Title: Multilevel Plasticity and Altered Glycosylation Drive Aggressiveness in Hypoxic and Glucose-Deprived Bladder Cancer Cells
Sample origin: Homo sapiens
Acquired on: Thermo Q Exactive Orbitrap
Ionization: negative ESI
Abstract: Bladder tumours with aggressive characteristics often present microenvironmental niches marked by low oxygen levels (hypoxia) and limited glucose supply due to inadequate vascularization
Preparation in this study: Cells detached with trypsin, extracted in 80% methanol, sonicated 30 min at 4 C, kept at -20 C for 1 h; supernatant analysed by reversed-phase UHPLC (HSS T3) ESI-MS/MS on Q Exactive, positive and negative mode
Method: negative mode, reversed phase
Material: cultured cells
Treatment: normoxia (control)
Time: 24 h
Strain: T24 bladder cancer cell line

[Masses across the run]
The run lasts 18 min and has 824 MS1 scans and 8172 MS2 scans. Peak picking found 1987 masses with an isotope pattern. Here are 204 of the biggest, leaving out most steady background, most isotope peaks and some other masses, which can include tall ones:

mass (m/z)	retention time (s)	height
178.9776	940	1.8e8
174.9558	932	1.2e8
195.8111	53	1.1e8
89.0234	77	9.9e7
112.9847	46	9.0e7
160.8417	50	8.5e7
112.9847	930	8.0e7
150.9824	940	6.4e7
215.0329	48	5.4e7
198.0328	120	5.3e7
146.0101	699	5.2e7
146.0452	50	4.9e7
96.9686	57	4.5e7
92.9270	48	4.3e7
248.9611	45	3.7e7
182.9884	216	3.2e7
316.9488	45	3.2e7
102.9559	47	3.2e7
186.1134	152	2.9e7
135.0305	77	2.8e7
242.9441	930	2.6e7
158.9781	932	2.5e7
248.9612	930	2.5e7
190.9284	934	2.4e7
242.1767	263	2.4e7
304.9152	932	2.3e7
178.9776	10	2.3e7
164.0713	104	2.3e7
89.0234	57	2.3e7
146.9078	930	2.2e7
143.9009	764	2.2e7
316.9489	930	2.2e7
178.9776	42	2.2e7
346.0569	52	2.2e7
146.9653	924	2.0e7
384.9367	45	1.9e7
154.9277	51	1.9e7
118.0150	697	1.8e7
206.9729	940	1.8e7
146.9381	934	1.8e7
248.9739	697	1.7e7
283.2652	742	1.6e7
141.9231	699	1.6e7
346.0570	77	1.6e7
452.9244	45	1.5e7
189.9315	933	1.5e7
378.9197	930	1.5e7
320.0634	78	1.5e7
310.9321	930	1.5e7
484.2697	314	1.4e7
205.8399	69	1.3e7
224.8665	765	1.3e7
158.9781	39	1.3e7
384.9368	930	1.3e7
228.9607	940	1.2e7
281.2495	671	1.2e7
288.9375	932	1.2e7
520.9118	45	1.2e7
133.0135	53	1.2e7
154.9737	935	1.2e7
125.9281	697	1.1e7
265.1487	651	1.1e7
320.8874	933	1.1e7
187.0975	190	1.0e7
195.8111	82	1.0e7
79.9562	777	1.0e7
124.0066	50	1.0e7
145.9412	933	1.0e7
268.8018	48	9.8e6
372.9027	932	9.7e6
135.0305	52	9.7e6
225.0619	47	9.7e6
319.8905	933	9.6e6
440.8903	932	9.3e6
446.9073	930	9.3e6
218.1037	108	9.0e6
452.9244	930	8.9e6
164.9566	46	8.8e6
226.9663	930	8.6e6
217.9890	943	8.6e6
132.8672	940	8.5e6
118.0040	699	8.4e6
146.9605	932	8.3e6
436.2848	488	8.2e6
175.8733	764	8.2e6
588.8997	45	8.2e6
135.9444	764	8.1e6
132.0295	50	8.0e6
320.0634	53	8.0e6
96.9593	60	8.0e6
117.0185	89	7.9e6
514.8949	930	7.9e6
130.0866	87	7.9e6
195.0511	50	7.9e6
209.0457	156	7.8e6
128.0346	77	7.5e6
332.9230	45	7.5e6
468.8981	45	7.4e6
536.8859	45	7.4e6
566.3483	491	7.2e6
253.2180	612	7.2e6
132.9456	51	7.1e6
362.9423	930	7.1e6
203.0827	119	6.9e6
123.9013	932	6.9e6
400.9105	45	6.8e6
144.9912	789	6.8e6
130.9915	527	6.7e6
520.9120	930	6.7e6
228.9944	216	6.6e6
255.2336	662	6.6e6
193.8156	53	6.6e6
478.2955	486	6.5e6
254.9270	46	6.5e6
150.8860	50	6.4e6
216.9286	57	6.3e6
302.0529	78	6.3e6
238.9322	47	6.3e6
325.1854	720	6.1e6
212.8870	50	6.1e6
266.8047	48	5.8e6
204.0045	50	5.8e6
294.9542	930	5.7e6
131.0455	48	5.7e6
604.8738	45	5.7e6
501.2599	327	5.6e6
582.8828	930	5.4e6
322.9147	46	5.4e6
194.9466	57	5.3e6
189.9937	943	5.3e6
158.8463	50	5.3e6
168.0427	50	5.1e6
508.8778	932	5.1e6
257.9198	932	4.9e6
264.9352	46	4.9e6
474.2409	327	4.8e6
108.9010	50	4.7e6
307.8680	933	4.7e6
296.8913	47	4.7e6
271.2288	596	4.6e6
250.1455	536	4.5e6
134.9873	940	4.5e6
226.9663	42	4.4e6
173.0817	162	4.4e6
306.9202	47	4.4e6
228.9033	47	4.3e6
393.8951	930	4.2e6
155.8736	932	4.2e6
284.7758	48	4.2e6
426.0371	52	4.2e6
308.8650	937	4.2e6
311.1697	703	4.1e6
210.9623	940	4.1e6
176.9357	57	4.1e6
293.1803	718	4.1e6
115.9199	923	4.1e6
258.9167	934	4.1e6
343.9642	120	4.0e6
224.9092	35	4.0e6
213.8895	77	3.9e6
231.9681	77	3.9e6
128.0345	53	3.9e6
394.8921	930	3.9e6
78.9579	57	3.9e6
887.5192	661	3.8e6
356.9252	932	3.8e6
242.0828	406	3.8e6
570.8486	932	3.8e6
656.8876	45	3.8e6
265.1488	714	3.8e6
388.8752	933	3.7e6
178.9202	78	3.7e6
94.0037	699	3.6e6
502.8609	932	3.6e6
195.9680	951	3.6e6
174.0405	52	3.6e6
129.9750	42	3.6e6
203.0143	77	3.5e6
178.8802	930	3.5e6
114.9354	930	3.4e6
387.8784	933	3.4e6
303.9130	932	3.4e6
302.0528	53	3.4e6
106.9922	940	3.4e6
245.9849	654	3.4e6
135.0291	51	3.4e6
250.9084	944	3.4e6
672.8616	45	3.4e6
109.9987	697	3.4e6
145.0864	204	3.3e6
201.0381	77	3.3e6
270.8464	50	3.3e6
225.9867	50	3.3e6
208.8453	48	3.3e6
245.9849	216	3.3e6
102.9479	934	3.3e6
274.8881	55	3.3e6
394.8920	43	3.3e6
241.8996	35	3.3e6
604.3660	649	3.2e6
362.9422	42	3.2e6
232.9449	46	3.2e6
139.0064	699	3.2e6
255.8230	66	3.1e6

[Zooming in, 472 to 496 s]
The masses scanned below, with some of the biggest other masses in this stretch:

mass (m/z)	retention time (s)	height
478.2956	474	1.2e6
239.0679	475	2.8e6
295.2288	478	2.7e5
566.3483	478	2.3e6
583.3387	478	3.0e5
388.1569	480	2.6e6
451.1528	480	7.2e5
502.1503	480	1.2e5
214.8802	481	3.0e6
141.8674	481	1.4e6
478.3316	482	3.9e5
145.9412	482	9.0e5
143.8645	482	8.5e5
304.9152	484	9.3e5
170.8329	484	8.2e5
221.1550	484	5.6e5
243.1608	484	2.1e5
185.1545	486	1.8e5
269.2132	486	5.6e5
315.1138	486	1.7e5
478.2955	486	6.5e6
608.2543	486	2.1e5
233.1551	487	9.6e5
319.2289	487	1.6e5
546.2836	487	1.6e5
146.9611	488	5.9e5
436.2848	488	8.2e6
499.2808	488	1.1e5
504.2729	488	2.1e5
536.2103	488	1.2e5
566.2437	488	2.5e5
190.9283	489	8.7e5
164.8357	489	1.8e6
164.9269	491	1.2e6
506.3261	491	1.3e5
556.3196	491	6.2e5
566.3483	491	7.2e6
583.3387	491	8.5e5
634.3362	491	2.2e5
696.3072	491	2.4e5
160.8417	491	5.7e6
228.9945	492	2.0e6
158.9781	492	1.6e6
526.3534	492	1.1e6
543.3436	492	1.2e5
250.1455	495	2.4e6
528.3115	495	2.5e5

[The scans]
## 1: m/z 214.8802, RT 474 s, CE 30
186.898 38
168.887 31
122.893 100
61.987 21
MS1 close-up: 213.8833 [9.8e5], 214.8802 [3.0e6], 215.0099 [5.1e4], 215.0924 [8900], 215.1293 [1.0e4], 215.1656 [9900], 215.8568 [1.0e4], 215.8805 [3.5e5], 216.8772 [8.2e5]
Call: Reads as inorganic or metal-containing ion. Confidence 0.80.

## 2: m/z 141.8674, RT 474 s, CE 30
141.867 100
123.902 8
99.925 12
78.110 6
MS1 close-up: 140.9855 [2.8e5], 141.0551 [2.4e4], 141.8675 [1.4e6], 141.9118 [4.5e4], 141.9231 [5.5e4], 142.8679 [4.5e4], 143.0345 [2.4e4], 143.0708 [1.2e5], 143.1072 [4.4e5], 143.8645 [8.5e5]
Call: Reads as inorganic or metal-containing ion. Confidence 0.80.

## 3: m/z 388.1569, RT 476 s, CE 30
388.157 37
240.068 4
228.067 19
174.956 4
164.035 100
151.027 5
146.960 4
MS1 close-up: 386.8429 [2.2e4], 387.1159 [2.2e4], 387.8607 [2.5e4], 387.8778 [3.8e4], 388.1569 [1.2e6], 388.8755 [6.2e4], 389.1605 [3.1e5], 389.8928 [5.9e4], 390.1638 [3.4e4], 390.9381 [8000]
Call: Formula candidates: C21H23FNO5- 0.46.

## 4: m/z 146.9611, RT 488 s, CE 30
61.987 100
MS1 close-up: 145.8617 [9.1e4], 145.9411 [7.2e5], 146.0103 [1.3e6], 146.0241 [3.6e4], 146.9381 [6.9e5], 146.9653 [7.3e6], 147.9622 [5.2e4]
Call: Reads as inorganic or metal-containing ion. Confidence 0.80. The spectrum may be mixed.

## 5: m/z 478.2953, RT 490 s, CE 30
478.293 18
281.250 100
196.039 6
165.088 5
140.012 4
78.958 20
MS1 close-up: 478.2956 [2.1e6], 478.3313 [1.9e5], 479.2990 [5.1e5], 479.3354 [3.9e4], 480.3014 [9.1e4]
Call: Ion formula C23H45NO7P-; adduct and structure open. A better scan would help confirm this.

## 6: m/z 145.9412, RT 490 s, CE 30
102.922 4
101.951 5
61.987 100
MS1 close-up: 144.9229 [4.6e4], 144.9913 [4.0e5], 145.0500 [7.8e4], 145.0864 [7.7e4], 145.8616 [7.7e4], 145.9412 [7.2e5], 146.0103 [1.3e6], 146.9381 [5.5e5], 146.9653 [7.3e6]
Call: Reads as inorganic or metal-containing ion. Confidence 0.80. The spectrum may be mixed.

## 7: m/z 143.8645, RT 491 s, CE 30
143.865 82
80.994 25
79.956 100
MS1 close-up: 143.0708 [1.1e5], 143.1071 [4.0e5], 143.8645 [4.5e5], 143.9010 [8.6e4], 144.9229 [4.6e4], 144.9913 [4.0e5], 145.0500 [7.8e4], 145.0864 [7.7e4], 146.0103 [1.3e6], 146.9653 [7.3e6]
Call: Reads as inorganic or metal-containing ion. A better scan would help confirm this. Confidence 0.78. The spectrum may be mixed.

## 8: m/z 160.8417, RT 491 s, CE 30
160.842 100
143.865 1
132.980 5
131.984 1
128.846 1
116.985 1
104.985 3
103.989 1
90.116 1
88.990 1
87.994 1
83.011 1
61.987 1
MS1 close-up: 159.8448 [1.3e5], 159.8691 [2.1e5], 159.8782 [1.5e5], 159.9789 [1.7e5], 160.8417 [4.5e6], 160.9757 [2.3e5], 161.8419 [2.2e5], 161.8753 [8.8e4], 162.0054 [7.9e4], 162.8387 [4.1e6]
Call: Reads as inorganic or metal-containing ion. Confidence 0.80.

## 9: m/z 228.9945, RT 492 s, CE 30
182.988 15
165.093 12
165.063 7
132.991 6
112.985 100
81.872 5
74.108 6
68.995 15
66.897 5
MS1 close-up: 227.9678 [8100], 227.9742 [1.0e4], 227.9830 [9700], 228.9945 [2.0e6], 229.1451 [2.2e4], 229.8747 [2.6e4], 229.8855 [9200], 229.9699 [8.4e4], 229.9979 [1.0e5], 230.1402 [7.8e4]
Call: Ion formula C4H3F6O4-; adduct and structure open. A better scan would help confirm this. Confidence 0.93.
Assigned peaks:
- 182.988 = C3HF6O2-
- 132.991 = C2HF4O2-
- 112.985 = C2F3O2-
- 68.995 = CF3-

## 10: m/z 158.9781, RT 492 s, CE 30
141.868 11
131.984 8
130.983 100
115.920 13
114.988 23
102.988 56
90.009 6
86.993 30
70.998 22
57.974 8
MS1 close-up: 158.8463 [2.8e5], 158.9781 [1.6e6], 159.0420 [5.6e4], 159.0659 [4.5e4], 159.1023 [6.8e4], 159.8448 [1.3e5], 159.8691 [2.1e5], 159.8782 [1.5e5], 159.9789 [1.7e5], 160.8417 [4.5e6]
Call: Mass differences fit CO to 130.983, CO2 to 114.988.

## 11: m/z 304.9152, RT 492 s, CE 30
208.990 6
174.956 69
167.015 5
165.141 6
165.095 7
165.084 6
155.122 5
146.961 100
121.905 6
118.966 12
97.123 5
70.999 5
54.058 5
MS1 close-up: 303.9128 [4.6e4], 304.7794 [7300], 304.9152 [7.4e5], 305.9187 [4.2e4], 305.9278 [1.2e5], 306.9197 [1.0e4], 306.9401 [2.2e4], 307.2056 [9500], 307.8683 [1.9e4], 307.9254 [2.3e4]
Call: Reads as inorganic or metal-containing ion. Confidence 0.80.

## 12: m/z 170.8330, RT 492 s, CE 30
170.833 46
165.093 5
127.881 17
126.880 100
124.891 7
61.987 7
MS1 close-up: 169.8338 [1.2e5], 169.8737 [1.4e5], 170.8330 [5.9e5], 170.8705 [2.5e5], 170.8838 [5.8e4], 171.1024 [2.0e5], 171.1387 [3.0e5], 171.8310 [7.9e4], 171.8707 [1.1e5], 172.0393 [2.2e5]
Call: Reads as inorganic or metal-containing ion. Confidence 0.80. The spectrum may be mixed.

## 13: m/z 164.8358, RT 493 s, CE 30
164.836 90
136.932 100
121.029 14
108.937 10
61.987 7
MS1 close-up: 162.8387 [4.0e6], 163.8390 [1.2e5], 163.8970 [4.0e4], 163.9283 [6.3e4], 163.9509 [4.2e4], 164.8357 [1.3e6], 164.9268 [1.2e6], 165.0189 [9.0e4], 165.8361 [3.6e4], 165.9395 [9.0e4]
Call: Reads as inorganic or metal-containing ion. Confidence 0.80. The spectrum may be mixed.

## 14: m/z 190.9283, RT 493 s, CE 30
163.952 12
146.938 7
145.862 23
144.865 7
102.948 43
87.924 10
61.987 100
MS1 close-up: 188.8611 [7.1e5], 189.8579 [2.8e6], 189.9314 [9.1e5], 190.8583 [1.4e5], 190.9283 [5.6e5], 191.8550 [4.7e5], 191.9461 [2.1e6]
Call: Reads as inorganic or metal-containing ion. Confidence 0.80.

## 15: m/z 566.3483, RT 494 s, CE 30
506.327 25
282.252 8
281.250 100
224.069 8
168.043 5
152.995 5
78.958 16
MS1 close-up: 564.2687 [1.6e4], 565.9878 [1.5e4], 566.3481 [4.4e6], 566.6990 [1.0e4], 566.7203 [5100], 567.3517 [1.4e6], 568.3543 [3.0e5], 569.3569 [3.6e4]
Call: Ion formula probably C27H53NO9P-. A better scan would help confirm this.

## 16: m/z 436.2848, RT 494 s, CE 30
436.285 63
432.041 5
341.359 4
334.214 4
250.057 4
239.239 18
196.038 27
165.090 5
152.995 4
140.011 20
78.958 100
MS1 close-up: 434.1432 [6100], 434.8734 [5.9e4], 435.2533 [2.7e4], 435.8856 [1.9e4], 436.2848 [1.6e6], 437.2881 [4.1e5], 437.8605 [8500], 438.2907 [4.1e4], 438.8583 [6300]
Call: Formula candidates: C21H43NO6P- 0.42.

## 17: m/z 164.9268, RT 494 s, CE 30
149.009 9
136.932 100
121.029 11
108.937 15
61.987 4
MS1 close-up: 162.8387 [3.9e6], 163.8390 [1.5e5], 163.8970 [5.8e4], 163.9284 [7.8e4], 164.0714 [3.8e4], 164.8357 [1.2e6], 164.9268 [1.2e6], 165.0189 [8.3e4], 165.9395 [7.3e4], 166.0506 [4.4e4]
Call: Reads as inorganic or metal-containing ion. Confidence 0.80. The spectrum may be mixed.

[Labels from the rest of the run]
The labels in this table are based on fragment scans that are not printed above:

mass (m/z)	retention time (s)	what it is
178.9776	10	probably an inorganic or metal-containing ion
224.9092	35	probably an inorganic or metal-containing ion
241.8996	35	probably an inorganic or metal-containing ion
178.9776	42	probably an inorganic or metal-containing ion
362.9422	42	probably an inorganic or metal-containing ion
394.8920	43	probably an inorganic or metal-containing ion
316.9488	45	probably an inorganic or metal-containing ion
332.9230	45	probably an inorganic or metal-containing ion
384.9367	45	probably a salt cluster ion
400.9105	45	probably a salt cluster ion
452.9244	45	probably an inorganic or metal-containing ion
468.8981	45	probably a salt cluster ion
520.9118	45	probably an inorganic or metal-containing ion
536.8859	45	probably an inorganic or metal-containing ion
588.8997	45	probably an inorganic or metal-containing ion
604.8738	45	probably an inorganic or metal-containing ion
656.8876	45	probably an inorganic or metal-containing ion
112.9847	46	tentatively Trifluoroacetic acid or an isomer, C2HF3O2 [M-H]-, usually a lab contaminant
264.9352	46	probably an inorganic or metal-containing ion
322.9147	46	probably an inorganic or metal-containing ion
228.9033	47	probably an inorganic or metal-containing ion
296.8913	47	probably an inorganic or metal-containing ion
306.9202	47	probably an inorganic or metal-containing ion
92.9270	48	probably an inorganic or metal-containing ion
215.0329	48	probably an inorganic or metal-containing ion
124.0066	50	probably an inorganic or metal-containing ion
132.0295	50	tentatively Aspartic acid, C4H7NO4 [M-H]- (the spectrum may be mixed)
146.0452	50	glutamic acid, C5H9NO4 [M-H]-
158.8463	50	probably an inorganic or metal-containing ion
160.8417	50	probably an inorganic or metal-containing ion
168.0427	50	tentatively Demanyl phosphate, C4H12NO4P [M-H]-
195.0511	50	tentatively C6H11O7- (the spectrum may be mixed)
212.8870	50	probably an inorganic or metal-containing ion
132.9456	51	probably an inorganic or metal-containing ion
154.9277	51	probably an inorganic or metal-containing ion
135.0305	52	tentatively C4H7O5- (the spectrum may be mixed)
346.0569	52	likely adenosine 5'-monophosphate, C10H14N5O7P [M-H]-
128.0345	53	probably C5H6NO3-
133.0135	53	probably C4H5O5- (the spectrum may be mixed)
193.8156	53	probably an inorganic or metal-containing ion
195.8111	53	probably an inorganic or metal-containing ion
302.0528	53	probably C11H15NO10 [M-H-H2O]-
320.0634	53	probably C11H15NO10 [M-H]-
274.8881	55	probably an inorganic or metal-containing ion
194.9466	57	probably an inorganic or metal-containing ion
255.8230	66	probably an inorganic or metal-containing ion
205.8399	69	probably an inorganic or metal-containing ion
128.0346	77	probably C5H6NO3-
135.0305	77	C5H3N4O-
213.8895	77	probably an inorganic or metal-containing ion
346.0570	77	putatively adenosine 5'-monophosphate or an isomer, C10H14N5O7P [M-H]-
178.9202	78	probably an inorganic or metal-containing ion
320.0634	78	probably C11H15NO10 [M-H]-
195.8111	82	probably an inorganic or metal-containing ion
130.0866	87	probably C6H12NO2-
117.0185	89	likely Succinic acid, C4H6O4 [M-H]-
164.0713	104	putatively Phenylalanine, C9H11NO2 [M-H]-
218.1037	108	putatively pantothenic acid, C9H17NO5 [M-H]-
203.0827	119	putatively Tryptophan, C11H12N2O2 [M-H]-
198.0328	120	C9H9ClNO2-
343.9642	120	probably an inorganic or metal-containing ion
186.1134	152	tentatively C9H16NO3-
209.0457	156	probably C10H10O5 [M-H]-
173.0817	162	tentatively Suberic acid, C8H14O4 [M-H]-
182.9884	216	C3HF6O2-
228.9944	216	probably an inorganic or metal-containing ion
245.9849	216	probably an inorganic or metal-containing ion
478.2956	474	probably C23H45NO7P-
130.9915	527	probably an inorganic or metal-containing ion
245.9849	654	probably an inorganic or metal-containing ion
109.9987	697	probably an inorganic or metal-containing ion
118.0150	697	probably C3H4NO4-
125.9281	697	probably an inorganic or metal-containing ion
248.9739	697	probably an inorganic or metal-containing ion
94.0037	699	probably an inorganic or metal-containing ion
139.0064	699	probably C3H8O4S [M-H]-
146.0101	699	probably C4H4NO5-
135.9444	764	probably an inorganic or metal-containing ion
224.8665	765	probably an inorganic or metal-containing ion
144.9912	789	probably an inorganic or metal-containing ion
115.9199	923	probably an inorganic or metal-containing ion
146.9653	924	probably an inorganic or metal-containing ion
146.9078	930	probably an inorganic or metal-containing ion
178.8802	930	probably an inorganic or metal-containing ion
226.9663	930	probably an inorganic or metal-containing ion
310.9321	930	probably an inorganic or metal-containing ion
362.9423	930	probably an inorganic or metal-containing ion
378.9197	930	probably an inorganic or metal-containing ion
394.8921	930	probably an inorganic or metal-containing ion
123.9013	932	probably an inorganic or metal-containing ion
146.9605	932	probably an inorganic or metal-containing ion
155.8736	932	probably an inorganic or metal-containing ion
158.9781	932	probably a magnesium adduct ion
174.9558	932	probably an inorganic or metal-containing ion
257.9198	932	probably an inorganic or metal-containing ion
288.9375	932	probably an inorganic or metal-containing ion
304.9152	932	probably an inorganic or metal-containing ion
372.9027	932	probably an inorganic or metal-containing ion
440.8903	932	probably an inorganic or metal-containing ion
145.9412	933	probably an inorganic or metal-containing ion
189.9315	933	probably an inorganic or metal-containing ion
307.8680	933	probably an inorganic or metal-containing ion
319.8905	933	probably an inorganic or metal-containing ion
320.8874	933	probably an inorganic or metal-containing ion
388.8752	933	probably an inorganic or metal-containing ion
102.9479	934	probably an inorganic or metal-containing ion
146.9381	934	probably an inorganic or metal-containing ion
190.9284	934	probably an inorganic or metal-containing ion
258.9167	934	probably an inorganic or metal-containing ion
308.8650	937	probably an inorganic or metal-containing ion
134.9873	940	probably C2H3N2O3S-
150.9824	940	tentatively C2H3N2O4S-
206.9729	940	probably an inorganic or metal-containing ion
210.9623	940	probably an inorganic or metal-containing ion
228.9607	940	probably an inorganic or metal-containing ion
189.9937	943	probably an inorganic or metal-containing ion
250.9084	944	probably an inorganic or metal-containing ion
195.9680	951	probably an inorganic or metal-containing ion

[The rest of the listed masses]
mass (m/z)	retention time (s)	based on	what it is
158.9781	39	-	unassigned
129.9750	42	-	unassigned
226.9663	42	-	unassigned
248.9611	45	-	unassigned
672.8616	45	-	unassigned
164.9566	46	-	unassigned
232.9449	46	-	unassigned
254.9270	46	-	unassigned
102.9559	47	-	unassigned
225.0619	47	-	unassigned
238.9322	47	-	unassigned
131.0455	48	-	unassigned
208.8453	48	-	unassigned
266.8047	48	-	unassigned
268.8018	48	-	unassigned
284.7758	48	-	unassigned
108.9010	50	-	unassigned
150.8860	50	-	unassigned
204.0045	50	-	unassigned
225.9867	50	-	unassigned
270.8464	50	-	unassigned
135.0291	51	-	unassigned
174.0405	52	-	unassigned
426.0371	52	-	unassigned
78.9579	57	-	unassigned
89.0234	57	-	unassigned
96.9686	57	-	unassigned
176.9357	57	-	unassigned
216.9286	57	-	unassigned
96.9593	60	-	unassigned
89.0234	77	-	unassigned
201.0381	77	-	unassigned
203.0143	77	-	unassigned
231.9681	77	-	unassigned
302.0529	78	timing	probably [M-H-H2O]- of the molecule that gives 320.0634 (C11H15NO10)
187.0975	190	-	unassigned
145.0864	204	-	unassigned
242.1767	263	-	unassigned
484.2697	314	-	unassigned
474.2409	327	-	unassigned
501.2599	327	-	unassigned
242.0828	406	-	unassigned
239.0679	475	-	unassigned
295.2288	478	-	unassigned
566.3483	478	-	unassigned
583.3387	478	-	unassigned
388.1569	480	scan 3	unassigned
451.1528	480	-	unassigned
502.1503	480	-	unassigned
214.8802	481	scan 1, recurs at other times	probably an inorganic or metal-containing ion (perhaps background, or a peak's tail)
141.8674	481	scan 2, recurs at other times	probably an inorganic or metal-containing ion (perhaps background, or a peak's tail)
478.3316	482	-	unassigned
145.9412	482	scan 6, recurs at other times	probably an inorganic or metal-containing ion (perhaps background, or a peak's tail)
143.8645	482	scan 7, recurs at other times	probably an inorganic or metal-containing ion (perhaps background, or a peak's tail)
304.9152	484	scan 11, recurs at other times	probably an inorganic or metal-containing ion (perhaps background, or a peak's tail)
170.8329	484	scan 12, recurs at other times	probably an inorganic or metal-containing ion (perhaps background, or a peak's tail)
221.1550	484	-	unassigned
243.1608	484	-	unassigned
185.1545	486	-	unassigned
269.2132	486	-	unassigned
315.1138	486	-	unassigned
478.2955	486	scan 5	probably C23H45NO7P-
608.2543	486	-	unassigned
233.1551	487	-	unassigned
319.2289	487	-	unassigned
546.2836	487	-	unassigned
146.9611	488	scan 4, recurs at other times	probably an inorganic or metal-containing ion (perhaps background, or a peak's tail)
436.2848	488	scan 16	unassigned
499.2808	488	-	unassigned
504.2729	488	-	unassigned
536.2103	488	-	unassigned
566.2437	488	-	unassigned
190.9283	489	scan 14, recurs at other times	probably an inorganic or metal-containing ion (perhaps background, or a peak's tail)
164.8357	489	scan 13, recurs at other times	probably an inorganic or metal-containing ion (perhaps background, or a peak's tail)
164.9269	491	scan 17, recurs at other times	probably an inorganic or metal-containing ion (perhaps background, or a peak's tail)
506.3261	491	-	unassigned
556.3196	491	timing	probably [M+Cl]- of the molecule that gives 566.3483 (tentatively C26H52NO7P)
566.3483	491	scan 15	tentatively C27H53NO9P-, which with 556.3196, 583.3387 and 634.3362 fits [M+HCOO]- of C26H52NO7P
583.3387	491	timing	probably [M+NO3]- of the molecule that gives 566.3483 (tentatively C26H52NO7P)
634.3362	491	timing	probably [M+HCOO+HCOONa]- of the molecule that gives 566.3483 (tentatively C26H52NO7P)
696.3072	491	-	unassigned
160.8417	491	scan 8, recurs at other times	probably an inorganic or metal-containing ion (perhaps background, or a peak's tail)
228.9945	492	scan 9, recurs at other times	probably C4H3F6O4- (perhaps background, or a peak's tail)
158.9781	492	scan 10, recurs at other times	unassigned (perhaps background, or a peak's tail)
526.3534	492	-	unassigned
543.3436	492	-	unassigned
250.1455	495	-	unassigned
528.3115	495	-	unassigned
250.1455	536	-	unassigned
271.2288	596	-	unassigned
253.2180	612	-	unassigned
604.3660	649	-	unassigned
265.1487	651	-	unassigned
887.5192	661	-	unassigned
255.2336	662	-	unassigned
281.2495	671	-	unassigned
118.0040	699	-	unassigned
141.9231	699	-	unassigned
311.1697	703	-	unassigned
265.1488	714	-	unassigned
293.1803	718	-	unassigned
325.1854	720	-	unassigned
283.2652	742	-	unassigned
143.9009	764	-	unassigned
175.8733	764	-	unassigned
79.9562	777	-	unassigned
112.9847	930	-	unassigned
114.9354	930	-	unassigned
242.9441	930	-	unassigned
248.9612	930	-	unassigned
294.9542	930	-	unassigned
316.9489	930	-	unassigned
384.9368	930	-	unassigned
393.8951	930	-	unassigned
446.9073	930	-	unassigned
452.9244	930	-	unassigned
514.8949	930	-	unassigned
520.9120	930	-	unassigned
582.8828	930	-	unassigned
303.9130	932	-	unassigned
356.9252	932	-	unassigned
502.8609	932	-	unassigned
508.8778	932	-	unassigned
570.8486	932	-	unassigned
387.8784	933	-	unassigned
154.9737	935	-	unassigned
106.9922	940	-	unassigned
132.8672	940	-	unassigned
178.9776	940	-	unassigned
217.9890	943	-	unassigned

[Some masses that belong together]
- At 78 s, 2 masses probably come from one molecule, C11H15NO10: 320.0634 [M-H]- and 302.0529 [M-H-H2O]-.
- At 491 s, 4 masses probably come from one molecule, C26H52NO7P: 566.3483 [M+HCOO]-, 556.3196 [M+Cl]-, 583.3387 [M+NO3]- and 634.3362 [M+HCOO+HCOONa]-.